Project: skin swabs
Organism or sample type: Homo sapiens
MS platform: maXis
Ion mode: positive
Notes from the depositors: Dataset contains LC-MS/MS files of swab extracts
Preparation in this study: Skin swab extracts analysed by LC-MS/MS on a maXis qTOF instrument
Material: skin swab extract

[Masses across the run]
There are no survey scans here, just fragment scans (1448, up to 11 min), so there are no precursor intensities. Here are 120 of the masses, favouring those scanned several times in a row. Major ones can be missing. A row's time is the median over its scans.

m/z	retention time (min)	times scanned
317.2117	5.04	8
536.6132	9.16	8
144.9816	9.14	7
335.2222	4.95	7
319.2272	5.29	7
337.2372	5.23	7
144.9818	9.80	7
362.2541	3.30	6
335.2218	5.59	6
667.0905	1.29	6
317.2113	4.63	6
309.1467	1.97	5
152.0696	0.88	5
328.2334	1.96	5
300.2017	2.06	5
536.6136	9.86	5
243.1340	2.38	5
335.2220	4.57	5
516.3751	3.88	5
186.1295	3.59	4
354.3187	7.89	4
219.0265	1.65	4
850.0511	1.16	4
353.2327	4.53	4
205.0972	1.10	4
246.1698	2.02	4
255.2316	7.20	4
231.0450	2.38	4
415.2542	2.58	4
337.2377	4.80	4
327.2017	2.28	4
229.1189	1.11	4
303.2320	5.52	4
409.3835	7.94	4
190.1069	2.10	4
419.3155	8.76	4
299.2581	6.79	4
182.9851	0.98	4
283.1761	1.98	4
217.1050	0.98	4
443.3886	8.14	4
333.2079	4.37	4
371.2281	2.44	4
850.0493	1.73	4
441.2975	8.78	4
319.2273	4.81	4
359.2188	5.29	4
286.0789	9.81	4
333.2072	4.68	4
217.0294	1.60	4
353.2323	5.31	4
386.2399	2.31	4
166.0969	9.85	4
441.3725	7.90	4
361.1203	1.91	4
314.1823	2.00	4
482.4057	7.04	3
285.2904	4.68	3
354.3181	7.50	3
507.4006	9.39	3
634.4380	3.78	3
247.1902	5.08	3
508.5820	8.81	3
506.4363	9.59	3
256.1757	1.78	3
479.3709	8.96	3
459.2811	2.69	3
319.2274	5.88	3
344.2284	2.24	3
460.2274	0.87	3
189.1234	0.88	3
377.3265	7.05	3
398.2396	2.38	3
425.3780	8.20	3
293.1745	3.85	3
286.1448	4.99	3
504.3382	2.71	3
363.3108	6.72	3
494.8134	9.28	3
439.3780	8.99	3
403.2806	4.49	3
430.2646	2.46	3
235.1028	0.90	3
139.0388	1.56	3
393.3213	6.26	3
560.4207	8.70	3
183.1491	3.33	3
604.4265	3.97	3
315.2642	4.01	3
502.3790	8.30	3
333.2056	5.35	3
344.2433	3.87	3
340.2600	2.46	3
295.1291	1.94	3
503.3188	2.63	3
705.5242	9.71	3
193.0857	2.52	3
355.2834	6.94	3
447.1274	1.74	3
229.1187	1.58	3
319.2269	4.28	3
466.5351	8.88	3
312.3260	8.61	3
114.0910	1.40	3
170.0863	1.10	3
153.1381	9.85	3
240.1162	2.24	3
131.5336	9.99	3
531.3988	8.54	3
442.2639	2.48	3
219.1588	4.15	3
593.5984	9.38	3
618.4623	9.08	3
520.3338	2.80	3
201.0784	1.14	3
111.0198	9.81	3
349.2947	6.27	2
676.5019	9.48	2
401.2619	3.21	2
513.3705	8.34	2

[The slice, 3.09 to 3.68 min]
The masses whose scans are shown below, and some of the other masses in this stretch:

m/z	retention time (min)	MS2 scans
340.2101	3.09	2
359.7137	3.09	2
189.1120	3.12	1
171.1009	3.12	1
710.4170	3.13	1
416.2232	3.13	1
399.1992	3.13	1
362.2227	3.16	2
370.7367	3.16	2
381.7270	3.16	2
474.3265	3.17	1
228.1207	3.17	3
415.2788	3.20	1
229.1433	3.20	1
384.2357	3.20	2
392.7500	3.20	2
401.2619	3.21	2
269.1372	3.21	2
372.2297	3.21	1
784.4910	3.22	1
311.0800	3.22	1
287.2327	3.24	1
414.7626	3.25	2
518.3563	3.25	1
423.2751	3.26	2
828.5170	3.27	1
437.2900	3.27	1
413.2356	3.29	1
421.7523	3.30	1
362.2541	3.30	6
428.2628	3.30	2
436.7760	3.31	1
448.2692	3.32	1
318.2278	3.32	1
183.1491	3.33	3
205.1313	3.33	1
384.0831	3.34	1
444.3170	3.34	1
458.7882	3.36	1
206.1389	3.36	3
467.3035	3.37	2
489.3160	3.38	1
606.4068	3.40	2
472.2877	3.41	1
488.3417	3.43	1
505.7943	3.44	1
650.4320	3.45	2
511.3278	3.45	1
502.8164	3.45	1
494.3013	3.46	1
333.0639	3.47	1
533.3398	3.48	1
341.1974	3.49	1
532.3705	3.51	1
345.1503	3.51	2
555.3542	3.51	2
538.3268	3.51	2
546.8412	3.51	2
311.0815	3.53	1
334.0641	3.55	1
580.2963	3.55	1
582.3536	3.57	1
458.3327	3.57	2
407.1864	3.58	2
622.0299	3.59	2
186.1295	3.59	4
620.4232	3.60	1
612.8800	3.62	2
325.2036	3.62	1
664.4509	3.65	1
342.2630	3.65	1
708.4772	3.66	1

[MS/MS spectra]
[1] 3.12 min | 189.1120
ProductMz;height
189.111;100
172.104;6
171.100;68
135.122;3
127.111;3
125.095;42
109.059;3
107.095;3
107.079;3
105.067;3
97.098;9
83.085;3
[M+H]+ of C9H16O4; best candidate, uncertain: Azelaic acid, O=C(O)CCCCCCCC(=O)O. A better scan would help confirm this. (p = 0.64).
Candidates for C9H16O4 [M+H]+, with the chance of each:
  Azelaic acid, O=C(O)CCCCCCCC(=O)O, p=64%
  none of these, p=36%

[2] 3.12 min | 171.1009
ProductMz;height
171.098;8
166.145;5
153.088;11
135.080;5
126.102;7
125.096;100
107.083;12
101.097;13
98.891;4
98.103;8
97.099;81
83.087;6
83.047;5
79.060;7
Comes out with scan 1, and together they fit one molecule, C9H16O4, as [M+H]+ there and [M+H-H2O]+ here. The ion is then C9H15O3+.

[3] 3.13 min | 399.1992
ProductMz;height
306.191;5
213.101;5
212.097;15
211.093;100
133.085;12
Elutes with scan 1, and the two masses fit one molecule, C9H16O4, as [M+H]+ there and [2M+Na]+ here. That would make the ion C18H32NaO8+.

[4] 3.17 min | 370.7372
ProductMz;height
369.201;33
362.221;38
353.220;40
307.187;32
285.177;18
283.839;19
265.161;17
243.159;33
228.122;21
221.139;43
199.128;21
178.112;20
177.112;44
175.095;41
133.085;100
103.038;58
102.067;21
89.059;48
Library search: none. Formula: undetermined. Fragments with one fitting formula: 103.038 C4H7O3+, 89.059 C4H9O2+.

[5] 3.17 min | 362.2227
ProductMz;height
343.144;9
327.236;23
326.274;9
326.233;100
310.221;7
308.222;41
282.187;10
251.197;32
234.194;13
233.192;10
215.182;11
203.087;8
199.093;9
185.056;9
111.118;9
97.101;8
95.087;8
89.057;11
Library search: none. Formula: undetermined. Fragments with one fitting formula: 111.118 C8H15+, 97.101 C7H13+.

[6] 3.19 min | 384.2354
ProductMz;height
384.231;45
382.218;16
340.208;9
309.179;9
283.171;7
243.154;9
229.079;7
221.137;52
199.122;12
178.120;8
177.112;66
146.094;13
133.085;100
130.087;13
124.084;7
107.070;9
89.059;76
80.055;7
C18H35NNaO6+; most likely C18H35NO6 as [M+Na]+. No structure assigned. (p = 0.93) Likely class: Carboxylic acids and derivatives. This ion alone may not settle the call.

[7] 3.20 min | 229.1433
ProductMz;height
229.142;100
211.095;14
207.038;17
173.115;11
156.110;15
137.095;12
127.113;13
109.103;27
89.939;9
Tentative composition C12H21O4+. The call may need more than this one scan. (p = 0.57)

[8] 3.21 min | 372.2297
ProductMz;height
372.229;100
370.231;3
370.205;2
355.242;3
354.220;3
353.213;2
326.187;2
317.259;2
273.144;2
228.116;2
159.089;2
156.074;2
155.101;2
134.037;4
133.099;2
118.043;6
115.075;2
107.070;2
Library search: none. Formula: undetermined. Neutral losses: H2O to 354.220, C2H6O to 326.187.

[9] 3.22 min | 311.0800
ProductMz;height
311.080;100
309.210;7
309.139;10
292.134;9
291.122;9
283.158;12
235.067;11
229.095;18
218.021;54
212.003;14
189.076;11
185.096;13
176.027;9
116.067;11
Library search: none. Candidate ion formulas, none certain: C12H15N4O4S+ 0.26.

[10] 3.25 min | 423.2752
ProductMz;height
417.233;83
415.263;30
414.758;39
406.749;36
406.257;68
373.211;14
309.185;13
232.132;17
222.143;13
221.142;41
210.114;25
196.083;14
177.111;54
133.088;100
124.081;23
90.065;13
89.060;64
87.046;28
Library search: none. Formula: undetermined. Fragments with one fitting formula: 89.060 C4H9O2+, 87.046 C4H7O2+.

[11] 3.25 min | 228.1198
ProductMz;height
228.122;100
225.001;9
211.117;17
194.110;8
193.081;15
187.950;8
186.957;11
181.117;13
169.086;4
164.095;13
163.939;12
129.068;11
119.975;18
Ion formula C9H19NNaO4+; adduct and structure open. This ion alone may not settle the call.

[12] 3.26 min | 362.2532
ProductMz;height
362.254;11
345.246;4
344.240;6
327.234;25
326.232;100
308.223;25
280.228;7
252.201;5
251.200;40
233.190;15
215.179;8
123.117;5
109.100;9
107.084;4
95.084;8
C18H36NO6+; most likely C18H35NO6 as [M+H]+. No structure assigned. (p = 0.97). Likely class: Carboxylic acids and derivatives.
Candidates for C18H35NO6 [M+H]+, with the chance of each:
  O=C(O)CNC(=O)CCCCCCCC(O)C(O)CCCCCCO (in silico), p=17%
  none of these, p=83%

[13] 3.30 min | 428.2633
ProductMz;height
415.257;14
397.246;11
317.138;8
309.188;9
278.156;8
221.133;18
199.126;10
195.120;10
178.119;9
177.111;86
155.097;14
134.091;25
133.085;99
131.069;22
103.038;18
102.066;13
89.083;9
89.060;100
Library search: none. Formula: undetermined. Fragments with one fitting formula: 103.038 C4H7O3+, 89.060 C4H9O2+.

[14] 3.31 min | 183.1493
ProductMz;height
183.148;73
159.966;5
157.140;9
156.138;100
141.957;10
C10H19N2O+; most likely C10H18N2O as [M+H]+. No structure assigned. A better scan would help confirm this. (p = 0.91)

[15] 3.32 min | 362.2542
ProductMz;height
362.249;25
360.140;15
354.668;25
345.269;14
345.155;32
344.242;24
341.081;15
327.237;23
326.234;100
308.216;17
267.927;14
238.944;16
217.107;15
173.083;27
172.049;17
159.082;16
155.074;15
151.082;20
C18H36NO6+; most likely C18H35NO6 as [M+H]+. No structure assigned. (p = 0.91). Likely class: Carboxylic acids and derivatives. A better scan would help confirm this.
Candidates for C18H35NO6 [M+H]+, with the chance of each:
  O=C(O)CNC(=O)CCCCCCCC(O)C(O)CCCCCCO (in silico), p=17%
  none of these, p=83%

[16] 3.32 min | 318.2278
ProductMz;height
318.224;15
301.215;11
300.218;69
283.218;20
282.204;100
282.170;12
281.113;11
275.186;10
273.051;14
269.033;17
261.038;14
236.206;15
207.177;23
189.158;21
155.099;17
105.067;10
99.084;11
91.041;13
Tentative composition C16H32NO5+.

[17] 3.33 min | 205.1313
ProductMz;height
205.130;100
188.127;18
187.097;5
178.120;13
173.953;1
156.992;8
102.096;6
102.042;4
Comes out with scan 14, and the two masses fit one molecule, C10H18N2O, as [M+H]+ there and [M+Na]+ here. That would make the ion C10H18N2NaO+.

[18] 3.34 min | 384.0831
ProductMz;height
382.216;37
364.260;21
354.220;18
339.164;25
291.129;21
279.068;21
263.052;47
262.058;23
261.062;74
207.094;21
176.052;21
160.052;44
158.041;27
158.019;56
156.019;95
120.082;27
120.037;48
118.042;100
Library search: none. Candidate ion formulas, none certain: C16H19FN3O3S2+ 0.84. Top candidate: [M+H]+ of C16H18FN3O3S2.

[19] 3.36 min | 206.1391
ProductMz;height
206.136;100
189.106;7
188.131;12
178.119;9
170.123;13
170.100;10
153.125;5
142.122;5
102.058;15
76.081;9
C9H20NO4+; most likely C9H19NO4 as [M+H]+. No structure assigned.

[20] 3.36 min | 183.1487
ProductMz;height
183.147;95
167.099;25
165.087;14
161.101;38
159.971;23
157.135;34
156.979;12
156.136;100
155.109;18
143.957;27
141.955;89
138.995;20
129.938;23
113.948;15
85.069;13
Ion formula C10H19N2O+; adduct and structure open. A better scan would help confirm this. Much of the strong signal is not assigned to this ion.

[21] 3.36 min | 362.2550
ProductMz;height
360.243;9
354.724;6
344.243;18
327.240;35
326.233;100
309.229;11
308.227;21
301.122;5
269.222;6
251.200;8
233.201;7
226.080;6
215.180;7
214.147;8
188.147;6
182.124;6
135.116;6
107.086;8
C18H36NO6+; most likely C18H35NO6 as [M+H]+. No structure assigned. (p = 0.88). Likely class: Carboxylic acids and derivatives. A better scan would help confirm this.
Candidates for C18H35NO6 [M+H]+, with the chance of each:
  O=C(O)CNC(=O)CCCCCCCC(O)C(O)CCCCCCO (in silico), p=15%
  none of these, p=85%

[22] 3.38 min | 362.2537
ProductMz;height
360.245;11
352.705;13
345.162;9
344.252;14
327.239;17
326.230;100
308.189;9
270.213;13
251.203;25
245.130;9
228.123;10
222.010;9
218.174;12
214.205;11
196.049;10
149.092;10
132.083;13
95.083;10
Tentative composition C18H36NO6+. (p = 0.58)

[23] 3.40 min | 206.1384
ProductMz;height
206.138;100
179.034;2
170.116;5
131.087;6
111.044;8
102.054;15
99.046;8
[M+H]+ of C9H19NO4; best candidate, uncertain: Dexpanthenol, CC(C)(CO)C(O)C(=O)NCCCO. (p = 0.53).
Candidates for C9H19NO4 [M+H]+, with the chance of each:
  Dexpanthenol, CC(C)(CO)C(O)C(=O)NCCCO, p=53%
  none of these, p=47%

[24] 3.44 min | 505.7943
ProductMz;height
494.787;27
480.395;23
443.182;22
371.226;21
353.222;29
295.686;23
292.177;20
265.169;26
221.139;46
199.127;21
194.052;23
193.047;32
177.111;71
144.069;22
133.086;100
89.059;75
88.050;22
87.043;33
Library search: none. Formula: undetermined. Fragments with one fitting formula: 89.059 C4H9O2+, 87.043 C4H7O2+.

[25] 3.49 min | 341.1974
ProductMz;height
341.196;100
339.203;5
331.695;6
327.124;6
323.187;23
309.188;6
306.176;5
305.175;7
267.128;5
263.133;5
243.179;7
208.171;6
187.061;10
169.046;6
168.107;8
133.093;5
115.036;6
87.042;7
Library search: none. Formula: undetermined. Neutral losses: H2O to 323.187, 2 H2O to 305.175.

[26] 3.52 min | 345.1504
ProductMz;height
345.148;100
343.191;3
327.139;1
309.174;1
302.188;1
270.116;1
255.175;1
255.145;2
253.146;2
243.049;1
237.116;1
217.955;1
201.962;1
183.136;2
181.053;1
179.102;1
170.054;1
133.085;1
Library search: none. Formula: undetermined. Neutral losses: H2O to 327.139, HCl to 309.174, C2H5NO2 to 270.116.

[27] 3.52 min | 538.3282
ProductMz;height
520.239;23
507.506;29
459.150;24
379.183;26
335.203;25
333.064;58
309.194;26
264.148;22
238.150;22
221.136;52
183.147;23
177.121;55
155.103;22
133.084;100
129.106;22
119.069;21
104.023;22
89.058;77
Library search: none. Formula: undetermined. Fragments with one fitting formula: 119.069 C5H11O3+, 89.058 C4H9O2+.

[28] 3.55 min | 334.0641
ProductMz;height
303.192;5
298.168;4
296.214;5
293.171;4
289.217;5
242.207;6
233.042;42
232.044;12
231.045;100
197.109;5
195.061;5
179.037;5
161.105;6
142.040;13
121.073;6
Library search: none. Candidate ion formulas, none certain: C12H13N3NaO7+ 0.08.

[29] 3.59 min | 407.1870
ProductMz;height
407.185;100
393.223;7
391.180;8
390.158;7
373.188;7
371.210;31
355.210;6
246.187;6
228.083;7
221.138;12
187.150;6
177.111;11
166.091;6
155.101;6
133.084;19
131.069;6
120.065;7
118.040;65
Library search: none. Formula: undetermined. Neutral losses: NH3 to 390.158, HCl to 371.210. Fragments with one fitting formula: 120.065 C4H10NO3+.

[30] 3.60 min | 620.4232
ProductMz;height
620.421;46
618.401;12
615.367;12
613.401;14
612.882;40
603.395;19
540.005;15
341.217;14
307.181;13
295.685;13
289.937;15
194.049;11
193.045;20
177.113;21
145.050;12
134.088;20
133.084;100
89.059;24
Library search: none. Formula: undetermined. Neutral losses: NH3 to 603.395. Fragments with one fitting formula: 89.059 C4H9O2+.

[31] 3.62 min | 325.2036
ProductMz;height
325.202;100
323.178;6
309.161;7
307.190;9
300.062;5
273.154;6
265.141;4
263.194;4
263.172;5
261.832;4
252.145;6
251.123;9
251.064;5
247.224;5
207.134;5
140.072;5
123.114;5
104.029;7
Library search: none. Formula: undetermined. Neutral losses: H2O to 307.190.

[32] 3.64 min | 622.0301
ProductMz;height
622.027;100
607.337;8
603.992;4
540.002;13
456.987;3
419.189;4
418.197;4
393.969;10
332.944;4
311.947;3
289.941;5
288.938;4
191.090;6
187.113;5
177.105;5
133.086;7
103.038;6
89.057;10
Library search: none. Formula: undetermined. Fragments with one fitting formula: 103.038 C4H7O3+.

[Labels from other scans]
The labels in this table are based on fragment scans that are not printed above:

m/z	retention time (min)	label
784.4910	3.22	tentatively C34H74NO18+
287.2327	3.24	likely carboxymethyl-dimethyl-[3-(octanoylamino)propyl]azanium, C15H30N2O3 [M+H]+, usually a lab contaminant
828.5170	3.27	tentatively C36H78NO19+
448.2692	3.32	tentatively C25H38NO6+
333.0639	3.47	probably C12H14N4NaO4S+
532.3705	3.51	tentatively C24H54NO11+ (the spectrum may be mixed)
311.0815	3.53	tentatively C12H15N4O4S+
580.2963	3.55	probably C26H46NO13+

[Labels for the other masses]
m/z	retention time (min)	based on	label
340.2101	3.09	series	likely a PEG-type polymer or detergent, one of a series 44.026 Da apart in neutral mass
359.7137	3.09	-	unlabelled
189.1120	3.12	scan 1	tentatively Azelaic acid, C9H16O4 [M+H]+
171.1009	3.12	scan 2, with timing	probably [M+H-H2O]+ of the molecule that gives 189.1120 (tentatively Azelaic acid)
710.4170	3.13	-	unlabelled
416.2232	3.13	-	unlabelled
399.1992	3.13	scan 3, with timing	probably [2M+Na]+ of the molecule that gives 189.1120 (tentatively Azelaic acid)
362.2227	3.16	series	likely a PEG-type polymer or detergent, one of a series 44.026 Da apart in neutral mass
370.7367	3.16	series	likely a PEG-type polymer or detergent, one of a series 44.026 Da apart in neutral mass
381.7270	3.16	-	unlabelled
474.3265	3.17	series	likely a PEG-type polymer or detergent, one of a series 44.026 Da apart in neutral mass
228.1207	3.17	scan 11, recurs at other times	probably C9H19NNaO4+ (perhaps background, or a peak's tail)
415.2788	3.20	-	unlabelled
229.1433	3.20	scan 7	tentatively C12H21O4+
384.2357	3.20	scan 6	probably C18H35NO6 [M+Na]+, in a PEG-type series, so probably a contaminant
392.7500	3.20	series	likely a PEG-type polymer or detergent, one of a series 44.026 Da apart in neutral mass
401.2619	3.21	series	likely a PEG-type polymer or detergent, one of a series 44.026 Da apart in neutral mass
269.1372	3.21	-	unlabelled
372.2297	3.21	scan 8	unlabelled
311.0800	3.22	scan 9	unlabelled
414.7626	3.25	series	likely a PEG-type polymer or detergent, one of a series 44.026 Da apart in neutral mass
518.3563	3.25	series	likely a PEG-type polymer or detergent, one of a series 44.026 Da apart in neutral mass
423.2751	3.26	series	likely a PEG-type polymer or detergent, one of a series 44.026 Da apart in neutral mass
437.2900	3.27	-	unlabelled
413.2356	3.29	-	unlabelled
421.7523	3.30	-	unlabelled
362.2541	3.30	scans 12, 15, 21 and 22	probably C18H35NO6 [M+H]+
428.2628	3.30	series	likely a PEG-type polymer or detergent, one of a series 44.026 Da apart in neutral mass
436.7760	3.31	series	likely a PEG-type polymer or detergent, one of a series 44.026 Da apart in neutral mass
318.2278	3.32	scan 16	tentatively C16H32NO5+
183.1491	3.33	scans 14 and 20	probably C10H18N2O [M+H]+
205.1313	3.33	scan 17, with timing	probably [M+Na]+ of the molecule that gives 183.1491 (C10H18N2O)
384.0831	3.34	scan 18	unlabelled
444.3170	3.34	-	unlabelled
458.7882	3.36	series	likely a PEG-type polymer or detergent, one of a series 44.026 Da apart in neutral mass
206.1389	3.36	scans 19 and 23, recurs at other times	tentatively Dexpanthenol, C9H19NO4 [M+H]+ (perhaps background, or a peak's tail)
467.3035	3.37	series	likely a PEG-type polymer or detergent, one of a series 44.026 Da apart in neutral mass
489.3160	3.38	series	likely a PEG-type polymer or detergent, one of a series 44.026 Da apart in neutral mass
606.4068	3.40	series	likely a PEG-type polymer or detergent, one of a series 44.026 Da apart in neutral mass
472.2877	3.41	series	likely a PEG-type polymer or detergent, one of a series 44.026 Da apart in neutral mass
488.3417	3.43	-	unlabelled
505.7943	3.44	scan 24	unlabelled
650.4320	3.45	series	likely a PEG-type polymer or detergent, one of a series 44.026 Da apart in neutral mass
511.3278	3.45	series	likely a PEG-type polymer or detergent, one of a series 44.026 Da apart in neutral mass
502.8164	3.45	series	likely a PEG-type polymer or detergent, one of a series 44.026 Da apart in neutral mass
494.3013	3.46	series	likely a PEG-type polymer or detergent, one of a series 44.026 Da apart in neutral mass
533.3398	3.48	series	likely a PEG-type polymer or detergent, one of a series 44.026 Da apart in neutral mass
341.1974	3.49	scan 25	unlabelled
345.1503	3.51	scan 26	unlabelled
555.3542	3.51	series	likely a PEG-type polymer or detergent, one of a series 44.026 Da apart in neutral mass
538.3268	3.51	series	likely a PEG-type polymer or detergent, one of a series 44.026 Da apart in neutral mass
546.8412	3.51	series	likely a PEG-type polymer or detergent, one of a series 44.026 Da apart in neutral mass
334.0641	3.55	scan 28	unlabelled
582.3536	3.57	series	likely a PEG-type polymer or detergent, one of a series 44.026 Da apart in neutral mass
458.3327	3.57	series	likely a PEG-type polymer or detergent, one of a series 44.026 Da apart in neutral mass
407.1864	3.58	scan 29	unlabelled
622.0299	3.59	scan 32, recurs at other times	unlabelled (perhaps background, or a peak's tail)
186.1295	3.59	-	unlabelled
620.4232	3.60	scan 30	unlabelled
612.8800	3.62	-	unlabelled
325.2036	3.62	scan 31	unlabelled
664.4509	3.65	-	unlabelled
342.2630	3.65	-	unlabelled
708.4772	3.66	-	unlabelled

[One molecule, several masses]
- At 3.12 min, 3 masses probably come from one molecule, tentatively Azelaic acid (C9H16O4): 189.1120 [M+H]+, 171.1009 [M+H-H2O]+ and 399.1992 [2M+Na]+.
- At 3.33 min, 2 masses probably come from one molecule, C10H18N2O: 183.1491 [M+H]+ and 205.1313 [M+Na]+.